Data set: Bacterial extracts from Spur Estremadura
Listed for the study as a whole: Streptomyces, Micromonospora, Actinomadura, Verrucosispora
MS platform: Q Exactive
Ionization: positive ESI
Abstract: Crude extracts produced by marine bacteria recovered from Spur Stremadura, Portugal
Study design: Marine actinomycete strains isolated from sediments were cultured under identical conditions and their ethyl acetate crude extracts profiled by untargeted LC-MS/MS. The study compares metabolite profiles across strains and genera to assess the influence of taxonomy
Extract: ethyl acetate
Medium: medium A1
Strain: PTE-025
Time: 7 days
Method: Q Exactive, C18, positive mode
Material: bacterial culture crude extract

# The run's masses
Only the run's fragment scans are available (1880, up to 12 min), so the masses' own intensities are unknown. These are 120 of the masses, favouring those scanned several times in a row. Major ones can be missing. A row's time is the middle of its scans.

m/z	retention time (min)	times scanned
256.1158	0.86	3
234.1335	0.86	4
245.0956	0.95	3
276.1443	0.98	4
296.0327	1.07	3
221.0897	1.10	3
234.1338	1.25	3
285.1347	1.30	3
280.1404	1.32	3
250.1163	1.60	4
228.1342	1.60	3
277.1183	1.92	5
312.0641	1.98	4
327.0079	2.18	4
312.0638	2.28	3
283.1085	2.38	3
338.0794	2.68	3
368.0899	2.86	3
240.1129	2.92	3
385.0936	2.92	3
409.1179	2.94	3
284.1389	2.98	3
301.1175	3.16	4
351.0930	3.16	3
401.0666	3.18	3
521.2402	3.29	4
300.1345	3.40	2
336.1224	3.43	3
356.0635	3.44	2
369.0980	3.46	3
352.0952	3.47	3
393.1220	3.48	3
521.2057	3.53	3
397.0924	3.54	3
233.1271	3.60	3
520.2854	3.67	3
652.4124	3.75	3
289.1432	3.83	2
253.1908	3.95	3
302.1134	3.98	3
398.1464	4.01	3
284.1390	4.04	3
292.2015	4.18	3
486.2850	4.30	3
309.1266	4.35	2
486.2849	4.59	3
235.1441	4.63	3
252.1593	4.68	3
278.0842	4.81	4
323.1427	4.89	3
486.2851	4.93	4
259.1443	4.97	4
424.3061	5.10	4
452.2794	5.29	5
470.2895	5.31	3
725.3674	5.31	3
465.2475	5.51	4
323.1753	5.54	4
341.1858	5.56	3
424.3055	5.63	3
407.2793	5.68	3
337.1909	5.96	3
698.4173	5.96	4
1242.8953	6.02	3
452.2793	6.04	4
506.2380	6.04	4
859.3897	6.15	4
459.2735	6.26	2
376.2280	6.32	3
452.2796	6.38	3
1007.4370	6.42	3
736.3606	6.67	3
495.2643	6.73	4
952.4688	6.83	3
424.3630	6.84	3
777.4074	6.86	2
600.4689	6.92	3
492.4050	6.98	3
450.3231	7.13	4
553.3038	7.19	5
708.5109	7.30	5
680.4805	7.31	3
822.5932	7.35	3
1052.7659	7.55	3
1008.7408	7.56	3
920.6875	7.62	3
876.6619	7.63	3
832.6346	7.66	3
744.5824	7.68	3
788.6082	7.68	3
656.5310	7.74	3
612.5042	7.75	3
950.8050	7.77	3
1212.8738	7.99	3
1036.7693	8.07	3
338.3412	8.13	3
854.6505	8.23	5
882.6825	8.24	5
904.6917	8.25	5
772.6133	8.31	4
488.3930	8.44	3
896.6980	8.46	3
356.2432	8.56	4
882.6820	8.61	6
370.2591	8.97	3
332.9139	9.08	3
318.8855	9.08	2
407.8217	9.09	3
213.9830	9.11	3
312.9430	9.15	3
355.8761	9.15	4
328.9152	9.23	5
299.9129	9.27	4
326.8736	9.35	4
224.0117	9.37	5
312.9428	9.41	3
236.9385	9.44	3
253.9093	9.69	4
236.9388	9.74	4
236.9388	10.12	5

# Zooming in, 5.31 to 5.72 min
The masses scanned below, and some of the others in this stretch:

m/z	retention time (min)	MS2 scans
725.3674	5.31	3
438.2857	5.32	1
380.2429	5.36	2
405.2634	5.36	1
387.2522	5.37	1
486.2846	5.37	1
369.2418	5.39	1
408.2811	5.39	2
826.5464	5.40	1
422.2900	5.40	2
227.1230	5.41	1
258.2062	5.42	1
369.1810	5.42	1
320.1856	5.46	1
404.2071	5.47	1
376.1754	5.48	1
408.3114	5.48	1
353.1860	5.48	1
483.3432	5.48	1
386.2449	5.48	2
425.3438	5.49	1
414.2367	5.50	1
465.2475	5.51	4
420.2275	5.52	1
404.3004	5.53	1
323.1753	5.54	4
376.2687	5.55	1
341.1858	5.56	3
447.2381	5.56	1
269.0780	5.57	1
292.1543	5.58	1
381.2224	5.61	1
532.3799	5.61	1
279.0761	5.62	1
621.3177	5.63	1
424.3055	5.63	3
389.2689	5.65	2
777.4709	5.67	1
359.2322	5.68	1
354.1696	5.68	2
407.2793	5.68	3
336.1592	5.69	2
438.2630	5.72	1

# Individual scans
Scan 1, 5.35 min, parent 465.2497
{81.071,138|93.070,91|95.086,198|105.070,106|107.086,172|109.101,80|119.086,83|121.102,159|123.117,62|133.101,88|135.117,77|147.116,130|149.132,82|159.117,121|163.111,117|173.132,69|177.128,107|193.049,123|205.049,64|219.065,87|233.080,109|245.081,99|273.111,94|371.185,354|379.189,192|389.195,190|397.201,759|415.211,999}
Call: C25H37O8+; most likely C25H36O8 as [M+H]+. No structure assigned. Confidence 0.89.
Assigned peaks: 415.211 = C24H31O6+ | 397.201 = C24H29O5+ | 389.195 = C22H29O6+ loss of C3H8O2 | 379.189 = C24H27O4+ | 371.185 = C22H27O5+ | 273.111 = C16H17O4+ | 245.081 = C14H13O4+ | 233.080 = C13H13O4+ | 219.065 = C12H11O4+ | 205.049 = C11H9O4+ | 193.049 = C10H9O4+ | 177.128 = C12H17O+ | 173.132 = C13H17+ | 163.111 = C11H15O+ | 159.117 = C12H15+ | 149.132 = C11H17+ | 147.116 = C11H15+ | 135.117 = C10H15+ | 133.101 = C10H13+ | 123.117 = C9H15+ | 121.102 = C9H13+ | 119.086 = C9H11+ | 109.101 = C8H13+ | 107.086 = C8H11+ | 105.070 = C8H9+ | 95.086 = C7H11+ | 93.070 = C7H9+ | 81.071 = C6H9+

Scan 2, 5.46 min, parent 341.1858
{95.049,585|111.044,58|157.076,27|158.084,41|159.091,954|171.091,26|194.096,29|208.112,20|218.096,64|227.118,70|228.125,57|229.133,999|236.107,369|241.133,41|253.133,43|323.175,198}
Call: C20H25N2O3+; most likely C20H24N2O3 as [M+H]+. No structure assigned. Confidence 0.97. Likely class: Indoles and derivatives.
Assigned peaks: 323.175 = C20H23N2O2+ loss of H2O | 253.133 = C16H17N2O+ loss of C4H8O2 | 241.133 = C15H17N2O+ | 236.107 = C16H14NO+ | 229.133 = C14H17N2O+ | 227.118 = C14H15N2O+ | 159.091 = C10H11N2+ | 111.044 = C6H7O2+ | 95.049 = C6H7O+

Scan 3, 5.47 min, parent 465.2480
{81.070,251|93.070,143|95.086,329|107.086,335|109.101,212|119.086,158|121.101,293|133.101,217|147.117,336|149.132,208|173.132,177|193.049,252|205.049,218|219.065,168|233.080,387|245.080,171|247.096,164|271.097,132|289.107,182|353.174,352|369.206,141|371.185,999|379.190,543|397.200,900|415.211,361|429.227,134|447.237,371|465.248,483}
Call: C25H37O8+; most likely C25H36O8 as [M+H]+. No structure assigned. Confidence 0.90.
Assigned peaks: 465.248 = C25H37O8+ (precursor) | 447.237 = C25H35O7+ loss of H2O | 429.227 = C25H33O6+ loss of 2 H2O | 415.211 = C24H31O6+ | 397.200 = C24H29O5+ | 379.190 = C24H27O4+ | 371.185 = C22H27O5+ | 369.206 = C23H29O4+ | 353.174 = C22H25O4+ | 289.107 = C16H17O5+ | 247.096 = C14H15O4+ | 245.080 = C14H13O4+ | 233.080 = C13H13O4+ | 219.065 = C12H11O4+ | 205.049 = C11H9O4+ | 193.049 = C10H9O4+ | 173.132 = C13H17+ | 149.132 = C11H17+ | 147.117 = C11H15+ | 133.101 = C10H13+ | 121.101 = C9H13+ | 119.086 = C9H11+ | 109.101 = C8H13+ | 107.086 = C8H11+ | 95.086 = C7H11+ | 93.070 = C7H9+ | 81.070 = C6H9+

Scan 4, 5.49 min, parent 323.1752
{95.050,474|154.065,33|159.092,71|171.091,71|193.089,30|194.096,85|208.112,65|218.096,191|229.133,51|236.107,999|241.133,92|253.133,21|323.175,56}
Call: Appears at about the same time as scan 2, and the two masses fit one molecule, C20H24N2O3, as [M+H]+ there and [M+H-H2O]+ here. The ion is then C20H23N2O2+.
Assigned peaks: 323.175 = C20H23N2O2+ (precursor) | 241.133 = C15H17N2O+ loss of C5H6O | 236.107 = C16H14NO+ loss of C4H9NO | 229.133 = C14H17N2O+ loss of C6H6O | 218.096 = C16H12N+ | 208.112 = C15H14N+ | 194.096 = C14H12N+ | 171.091 = C11H11N2+ | 159.092 = C10H11N2+ | 95.050 = C6H7O+

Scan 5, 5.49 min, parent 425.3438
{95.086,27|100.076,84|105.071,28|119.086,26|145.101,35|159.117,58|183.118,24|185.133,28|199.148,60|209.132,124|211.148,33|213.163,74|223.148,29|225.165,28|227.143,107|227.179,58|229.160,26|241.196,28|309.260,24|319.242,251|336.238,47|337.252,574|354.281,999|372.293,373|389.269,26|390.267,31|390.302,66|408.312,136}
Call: Small ions: 159.117 C12H15+, 100.076 C5H10NO+.

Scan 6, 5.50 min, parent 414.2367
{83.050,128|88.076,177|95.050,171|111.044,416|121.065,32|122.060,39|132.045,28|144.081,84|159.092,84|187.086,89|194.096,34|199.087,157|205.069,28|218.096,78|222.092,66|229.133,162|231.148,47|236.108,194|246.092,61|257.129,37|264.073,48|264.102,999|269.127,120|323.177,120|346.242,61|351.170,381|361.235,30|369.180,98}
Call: Small ions: 159.092 C10H11N2+, 144.081 C10H10N+, 111.044 C6H7O2+, 95.050 C6H7O+, 88.076 C4H10NO+, 83.050 C5H7O+.

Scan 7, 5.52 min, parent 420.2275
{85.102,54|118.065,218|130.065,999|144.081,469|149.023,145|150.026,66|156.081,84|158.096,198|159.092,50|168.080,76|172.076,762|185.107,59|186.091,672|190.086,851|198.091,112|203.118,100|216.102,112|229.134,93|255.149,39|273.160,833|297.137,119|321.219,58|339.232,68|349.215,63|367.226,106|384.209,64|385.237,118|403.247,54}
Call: C25H30N3O3+; most likely C25H29N3O3 as [M+H]+. No structure assigned. Confidence 0.83.
Assigned peaks: 384.209 = C25H26N3O+ loss of 2 H2O | 367.226 = C22H29N3O2+• | 349.215 = C24H29O2+ loss of CHN3O | 297.137 = C18H19NO3+• | 273.160 = C16H21N2O2+ | 229.134 = C14H17N2O+ | 216.102 = C13H14NO2+ | 203.118 = C12H15N2O+ | 198.091 = C13H12NO+ | 190.086 = C11H12NO2+ | 186.091 = C12H12NO+ | 185.107 = C12H13N2+ | 172.076 = C11H10NO+ | 168.080 = C12H10N+ | 159.092 = C10H11N2+ | 158.096 = C11H12N+ | 156.081 = C11H10N+ | 149.023 = C8H5O3+ | 144.081 = C10H10N+ | 130.065 = C9H8N+ | 118.065 = C8H8N+ | 85.102 = C6H13+

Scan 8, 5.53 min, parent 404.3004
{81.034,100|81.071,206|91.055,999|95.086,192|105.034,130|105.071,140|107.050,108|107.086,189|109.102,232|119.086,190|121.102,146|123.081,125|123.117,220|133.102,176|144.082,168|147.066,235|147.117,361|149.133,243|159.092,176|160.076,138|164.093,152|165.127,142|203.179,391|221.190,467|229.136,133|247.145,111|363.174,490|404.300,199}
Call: Small ions: 159.092 C10H11N2+, 149.133 C11H17+, 147.117 C11H15+, 144.082 C10H10N+, 133.102 C10H13+, 123.117 C9H15+, 121.102 C9H13+, 119.086 C9H11+, 109.102 C8H13+, 107.086 C8H11+, 107.050 C7H7O+, 105.071 C8H9+, 95.086 C7H11+, 91.055 C7H7+, 81.071 C6H9+, 81.034 C5H5O+.

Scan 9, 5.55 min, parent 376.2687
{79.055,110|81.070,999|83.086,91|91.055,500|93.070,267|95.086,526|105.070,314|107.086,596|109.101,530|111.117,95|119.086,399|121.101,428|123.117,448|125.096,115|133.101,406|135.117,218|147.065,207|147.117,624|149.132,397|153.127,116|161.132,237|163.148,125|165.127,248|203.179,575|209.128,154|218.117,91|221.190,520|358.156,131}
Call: Candidate ion formulas, none certain: C19H38NO6+ 0.67. If C19H38NO6+: assigned product ions: 203.179 C15H23+, 165.127 C11H17O+, 163.148 C12H19+, 161.132 C12H17+, 153.127 C10H17O+, 149.132 C11H17+, 147.117 C11H15+, 147.065 C6H11O4+, 135.117 C10H15+, 133.101 C10H13+, 125.096 C8H13O+, 123.117 C9H15+, 121.101 C9H13+, 119.086 C9H11+, 111.117 C8H15+, 109.101 C8H13+, 107.086 C8H11+, 105.070 C8H9+, 95.086 C7H11+, 93.070 C7H9+, 91.055 C7H7+, 83.086 C6H11+, 81.070 C6H9+, 79.055 C6H7+.

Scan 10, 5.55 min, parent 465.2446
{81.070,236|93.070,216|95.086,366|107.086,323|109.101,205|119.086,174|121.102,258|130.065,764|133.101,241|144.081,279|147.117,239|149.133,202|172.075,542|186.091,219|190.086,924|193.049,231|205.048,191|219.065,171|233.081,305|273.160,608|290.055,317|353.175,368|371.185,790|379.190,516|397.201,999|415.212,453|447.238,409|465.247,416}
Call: Small ions: 149.133 C11H17+, 147.117 C11H15+, 144.081 C10H10N+, 133.101 C10H13+, 130.065 C9H8N+, 121.102 C9H13+, 119.086 C9H11+, 109.101 C8H13+, 107.086 C8H11+, 95.086 C7H11+, 93.070 C7H9+, 81.070 C6H9+.

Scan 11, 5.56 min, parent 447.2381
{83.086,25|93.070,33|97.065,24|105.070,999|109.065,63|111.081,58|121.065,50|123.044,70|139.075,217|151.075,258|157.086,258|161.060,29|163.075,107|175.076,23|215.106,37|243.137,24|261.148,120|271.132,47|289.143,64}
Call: Candidate ion formulas, none certain: C25H35O7+ 0.69; C26H31N4O3+ 0.11. The first would be C25H34O7 as [M+H]+. If C25H35O7+: assigned ions: 289.143 C17H21O4+, 271.132 C17H19O3+, 261.148 C16H21O3+, 163.075 C10H11O2+, 157.086 C8H13O3+, 151.075 C9H11O2+, 139.075 C8H11O2+, 123.044 C7H7O2+, 121.065 C8H9O+, 111.081 C7H11O+, 109.065 C7H9O+, 105.070 C8H9+.

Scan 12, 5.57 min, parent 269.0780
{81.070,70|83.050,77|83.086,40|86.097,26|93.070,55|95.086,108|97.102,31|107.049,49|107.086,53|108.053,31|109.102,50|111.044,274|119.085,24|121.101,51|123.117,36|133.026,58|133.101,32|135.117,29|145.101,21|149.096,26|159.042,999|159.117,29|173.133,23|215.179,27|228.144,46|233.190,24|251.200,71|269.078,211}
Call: Candidate ion formulas, none certain: C9H18O7P+ 0.46. Small ions: 111.044 C6H7O2+, 107.086 C8H11+, 95.086 C7H11+, 93.070 C7H9+, 83.050 C5H7O+, 81.070 C6H9+.

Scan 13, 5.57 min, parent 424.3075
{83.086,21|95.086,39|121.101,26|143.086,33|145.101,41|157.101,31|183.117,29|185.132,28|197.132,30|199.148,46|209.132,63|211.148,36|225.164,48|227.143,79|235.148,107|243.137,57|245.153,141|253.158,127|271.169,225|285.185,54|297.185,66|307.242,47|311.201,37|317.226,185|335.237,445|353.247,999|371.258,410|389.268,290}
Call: Tentatively 7-Ketodeoxycholic acid, CC(CCC(=O)O)C1CCC2C3C(=O)CC4CC(O)CCC4(C)C3CC(O)C12C (C24H38O5, [M+NH4]+). Confidence 0.66. Likely class: Steroids and steroid derivatives.
Assigned peaks: 389.268 = C24H37O4+ loss of H2O + NH3 | 371.258 = C24H35O3+ loss of 2 H2O + NH3 | 353.247 = C24H33O2+ | 335.237 = C24H31O+ | 307.242 = C23H31+ | 227.143 = C16H19O+ | 225.164 = C17H21+ | 209.132 = C16H17+ | 199.148 = C15H19+ | 145.101 = C11H13+
Candidates for C24H38O5 [M+NH4]+, with the chance of each: 7-Ketodeoxycholic acid, CC(CCC(=O)O)C1CCC2C3C(=O)CC4CC(O)CCC4(C)C3CC(O)C12C (66%) | something else (34%)

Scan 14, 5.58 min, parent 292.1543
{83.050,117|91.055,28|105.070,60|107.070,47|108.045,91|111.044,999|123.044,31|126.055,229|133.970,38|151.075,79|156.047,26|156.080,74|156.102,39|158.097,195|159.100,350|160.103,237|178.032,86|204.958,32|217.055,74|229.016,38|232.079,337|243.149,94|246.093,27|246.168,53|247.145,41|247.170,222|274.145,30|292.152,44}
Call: C16H22NO4+; most likely C16H21NO4 as [M+H]+. No structure assigned. Confidence 0.81.
Assigned peaks: 292.152 = C16H22NO4+ (precursor) | 158.097 = C11H12N+ | 156.080 = C11H10N+ | 151.075 = C9H11O2+ | 126.055 = C6H8NO2+ | 111.044 = C6H7O2+ | 108.045 = C6H6NO+ | 107.070 = C4H11O3+ | 105.070 = C8H9+ | 83.050 = C5H7O+

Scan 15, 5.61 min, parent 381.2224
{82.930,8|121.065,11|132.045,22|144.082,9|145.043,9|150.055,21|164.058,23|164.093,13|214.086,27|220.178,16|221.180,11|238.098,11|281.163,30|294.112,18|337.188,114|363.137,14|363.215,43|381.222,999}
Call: Candidate ion formulas, none certain: C16H33N2O8+ 0.55. The first would be C16H32N2O8 as [M+H]+. If C16H33N2O8+: assigned ions: 363.215 C16H31N2O7+, 337.188 C15H29O8+, 164.093 C6H14NO4+, 150.055 C8H8NO2+, 144.082 C10H10N+, 132.045 C8H6NO+, 121.065 C8H9O+.

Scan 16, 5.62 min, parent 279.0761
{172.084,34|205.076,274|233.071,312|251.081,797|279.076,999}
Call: C16H11N2O3+; most likely C16H10N2O3 as [M+H]+. No structure assigned. Confidence 0.98.
Assigned peaks: 279.076 = C16H11N2O3+ (precursor) | 251.081 = C15H11N2O2+ loss of CO | 233.071 = C15H9N2O+ loss of CH2O2 | 205.076 = C14H9N2+ loss of C2H2O3
Candidates for C16H10N2O3 [M+H]+, with the chance of each: 1-(furan-3-yl)-9H-pyrido[3,4-b]indole-3-carboxylic acid, O=C(O)c1cc2c([nH]c3ccccc32)c(-c2ccoc2)n1 (24%) | Dehydroxymethylflazine, O=C(O)c1cc2c([nH]c3ccccc32)c(-c2ccco2)n1 (23%) | O=C(O)C(=O)c1c[nH]c2c1ccc1c3ccccc3[nH]c12 (4%) | 11-oxo-5,10-dihydroindolo[3,2-b]quinoline-9-carboxylic acid, O=C(O)c1cccc2c1[nH]c1c(=O)c3ccccc3[nH]c12 (3%) | something else (46%)

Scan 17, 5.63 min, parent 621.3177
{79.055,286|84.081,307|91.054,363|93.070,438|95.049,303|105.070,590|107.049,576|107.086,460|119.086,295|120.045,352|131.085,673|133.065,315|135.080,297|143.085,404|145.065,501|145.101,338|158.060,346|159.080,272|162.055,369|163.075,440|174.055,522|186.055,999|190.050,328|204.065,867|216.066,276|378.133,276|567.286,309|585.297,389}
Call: Ion formula probably C35H45N2O8+. Confidence 0.57.
Assigned peaks: 585.297 = C35H41N2O6+ loss of 2 H2O | 567.286 = C35H39N2O5+ loss of 3 H2O | 378.133 = C22H20NO5+ | 216.066 = C12H10NO3+ | 204.065 = C11H10NO3+ | 190.050 = C10H8NO3+ | 186.055 = C11H8NO2+ | 174.055 = C10H8NO2+ | 163.075 = C10H11O2+ | 162.055 = C9H8NO2+ | 159.080 = C11H11O+ | 158.060 = C10H8NO+ | 145.101 = C11H13+ | 145.065 = C10H9O+ | 143.085 = C11H11+ | 135.080 = C9H11O+ | 133.065 = C9H9O+ | 131.085 = C10H11+ | 120.045 = C7H6NO+ | 119.086 = C9H11+ | 107.086 = C8H11+ | 107.049 = C7H7O+ | 105.070 = C8H9+ | 95.049 = C6H7O+ | 93.070 = C7H9+ | 91.054 = C7H7+ | 84.081 = C5H10N+ | 79.055 = C6H7+

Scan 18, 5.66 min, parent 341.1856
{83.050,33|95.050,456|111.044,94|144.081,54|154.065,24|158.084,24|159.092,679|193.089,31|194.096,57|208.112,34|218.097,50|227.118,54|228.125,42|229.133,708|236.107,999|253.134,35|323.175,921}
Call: C20H25N2O3+; most likely C20H24N2O3 as [M+H]+. No structure assigned. Confidence 0.97. Likely class: Indoles and derivatives.
Assigned peaks: 323.175 = C20H23N2O2+ loss of H2O | 236.107 = C16H14NO+ | 229.133 = C14H17N2O+ | 227.118 = C14H15N2O+ | 194.096 = C14H12N+ | 159.092 = C10H11N2+ | 144.081 = C10H10N+ | 111.044 = C6H7O2+ | 95.050 = C6H7O+

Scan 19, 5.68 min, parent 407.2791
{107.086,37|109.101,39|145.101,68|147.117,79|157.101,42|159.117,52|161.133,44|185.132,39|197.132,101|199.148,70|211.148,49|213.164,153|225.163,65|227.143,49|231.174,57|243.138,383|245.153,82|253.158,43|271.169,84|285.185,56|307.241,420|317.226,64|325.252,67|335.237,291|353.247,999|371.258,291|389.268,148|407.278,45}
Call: Elutes with scan 13, and the two masses fit one molecule, C24H38O5, as [M+NH4]+ there and [M+H]+ here. Going by this scan only: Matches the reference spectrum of 3-alpha-7-beta-12-keto. Formula C24H38O5, ion [M+H]+, structure C(CC(C)C1CCC2C3C(O)CC4CC(O)CCC4(C)C3CC(=O)C12C)C(=O)O. (Lipids and lipid-like molecules / Steroids and steroid derivatives).
Assigned peaks: 407.278 = C24H39O5+ (precursor) | 389.268 = C24H37O4+ loss of H2O | 371.258 = C24H35O3+ loss of 2 H2O | 353.247 = C24H33O2+ loss of 3 H2O | 335.237 = C24H31O+ | 325.252 = C23H33O+ | 317.226 = C24H29+ | 307.241 = C23H31+ | 245.153 = C16H21O2+ | 231.174 = C16H23O+ | 213.164 = C16H21+ | 211.148 = C16H19+ | 199.148 = C15H19+ | 197.132 = C15H17+ | 185.132 = C14H17+ | 161.133 = C12H17+ | 159.117 = C12H15+ | 157.101 = C12H13+ | 147.117 = C11H15+ | 145.101 = C11H13+ | 109.101 = C8H13+ | 107.086 = C8H11+

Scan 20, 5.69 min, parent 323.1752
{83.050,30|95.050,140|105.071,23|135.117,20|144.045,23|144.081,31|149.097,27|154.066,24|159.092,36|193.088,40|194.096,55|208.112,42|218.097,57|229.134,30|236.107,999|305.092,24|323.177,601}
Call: This mass peaks at the same time as that of scan 2, and together they fit one molecule, C20H24N2O3, as [M+H]+ there and [M+H-H2O]+ here. The ion is then C20H23N2O2+.
Assigned peaks: 323.177 = C20H23N2O2+ (precursor) | 236.107 = C16H14NO+ loss of C4H9NO | 218.097 = C16H12N+ | 208.112 = C15H14N+ | 194.096 = C14H12N+ | 95.050 = C6H7O+

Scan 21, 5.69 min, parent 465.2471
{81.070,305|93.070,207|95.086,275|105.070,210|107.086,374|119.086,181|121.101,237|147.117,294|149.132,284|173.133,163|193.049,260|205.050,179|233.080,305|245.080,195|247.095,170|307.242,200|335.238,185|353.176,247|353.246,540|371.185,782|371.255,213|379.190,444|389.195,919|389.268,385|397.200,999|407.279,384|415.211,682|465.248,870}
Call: C25H37O8+; most likely C25H36O8 as [M+H]+. No structure assigned. Confidence 0.88.
Assigned peaks: 465.248 = C25H37O8+ (precursor) | 415.211 = C24H31O6+ | 397.200 = C24H29O5+ | 389.195 = C22H29O6+ loss of C3H8O2 | 379.190 = C24H27O4+ | 371.185 = C22H27O5+ | 353.246 = C24H33O2+ | 353.176 = C22H25O4+ | 335.238 = C24H31O+ | 307.242 = C23H31+ | 247.095 = C14H15O4+ | 245.080 = C14H13O4+ | 233.080 = C13H13O4+ | 205.050 = C11H9O4+ | 193.049 = C10H9O4+ | 173.133 = C13H17+ | 149.132 = C11H17+ | 147.117 = C11H15+ | 121.101 = C9H13+ | 119.086 = C9H11+ | 107.086 = C8H11+ | 105.070 = C8H9+ | 95.086 = C7H11+ | 93.070 = C7H9+ | 81.070 = C6H9+

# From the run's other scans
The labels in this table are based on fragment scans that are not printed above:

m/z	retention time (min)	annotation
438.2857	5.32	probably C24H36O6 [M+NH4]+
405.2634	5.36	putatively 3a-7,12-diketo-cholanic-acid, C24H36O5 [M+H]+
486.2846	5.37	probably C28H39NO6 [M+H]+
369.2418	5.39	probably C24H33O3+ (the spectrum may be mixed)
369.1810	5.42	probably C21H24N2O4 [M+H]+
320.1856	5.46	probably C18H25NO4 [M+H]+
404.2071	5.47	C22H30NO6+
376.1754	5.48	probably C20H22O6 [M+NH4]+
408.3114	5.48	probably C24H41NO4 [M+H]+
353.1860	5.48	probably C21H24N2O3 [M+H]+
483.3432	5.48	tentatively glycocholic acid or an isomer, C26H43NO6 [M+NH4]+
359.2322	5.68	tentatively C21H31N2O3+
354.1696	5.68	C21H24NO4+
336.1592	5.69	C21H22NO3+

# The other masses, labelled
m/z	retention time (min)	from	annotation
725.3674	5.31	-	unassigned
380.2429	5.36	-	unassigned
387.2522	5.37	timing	probably [M+H-H2O]+ of the molecule that gives 405.2634 (putatively 3a-7,12-diketo-cholanic-acid)
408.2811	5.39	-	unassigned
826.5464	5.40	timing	probably [2M+NH4]+ of the molecule that gives 405.2634 (putatively 3a-7,12-diketo-cholanic-acid)
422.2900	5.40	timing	probably [M+NH4]+ of the molecule that gives 405.2634 (putatively 3a-7,12-diketo-cholanic-acid)
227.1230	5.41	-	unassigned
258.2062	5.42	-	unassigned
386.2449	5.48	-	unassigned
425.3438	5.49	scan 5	unassigned
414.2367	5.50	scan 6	unassigned
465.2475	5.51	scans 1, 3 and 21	probably C25H36O8 [M+H]+
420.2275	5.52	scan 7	probably C25H29N3O3 [M+H]+
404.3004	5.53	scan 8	unassigned
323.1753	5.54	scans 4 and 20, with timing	probably [M+H-H2O]+ of the molecule that gives 341.1858 (C20H24N2O3)
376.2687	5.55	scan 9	unassigned
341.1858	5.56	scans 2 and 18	probably C20H24N2O3 [M+H]+
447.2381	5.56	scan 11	unassigned
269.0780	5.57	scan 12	unassigned
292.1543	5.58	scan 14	probably C16H21NO4 [M+H]+
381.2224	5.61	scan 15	unassigned
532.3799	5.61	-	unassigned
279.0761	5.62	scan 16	probably C16H10N2O3 [M+H]+
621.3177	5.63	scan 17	tentatively C35H45N2O8+
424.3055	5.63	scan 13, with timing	tentatively 7-Ketodeoxycholic acid, C24H38O5 [M+NH4]+, though it may just be [M+NH4]+ of the molecule that gives 407.2793 (putatively 3-alpha-7-beta-12-keto)
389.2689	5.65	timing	probably [M+H-H2O]+ of the molecule that gives 407.2793 (putatively 3-alpha-7-beta-12-keto)
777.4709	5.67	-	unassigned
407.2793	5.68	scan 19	putatively 3-alpha-7-beta-12-keto, C24H38O5 [M+H]+
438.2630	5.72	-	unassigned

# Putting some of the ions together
- At 5.36 min, 4 masses probably come from one molecule, putatively 3a-7,12-diketo-cholanic-acid (C24H36O5): 405.2634 [M+H]+, 422.2900 [M+NH4]+, 387.2522 [M+H-H2O]+ and 826.5464 [2M+NH4]+.
- At 5.56 min, 2 masses probably come from one molecule, C20H24N2O3: 341.1858 [M+H]+ and 323.1753 [M+H-H2O]+.
- At 5.68 min, 2 masses probably come from one molecule, putatively 3-alpha-7-beta-12-keto (C24H38O5): 407.2793 [M+H]+ and 389.2689 [M+H-H2O]+.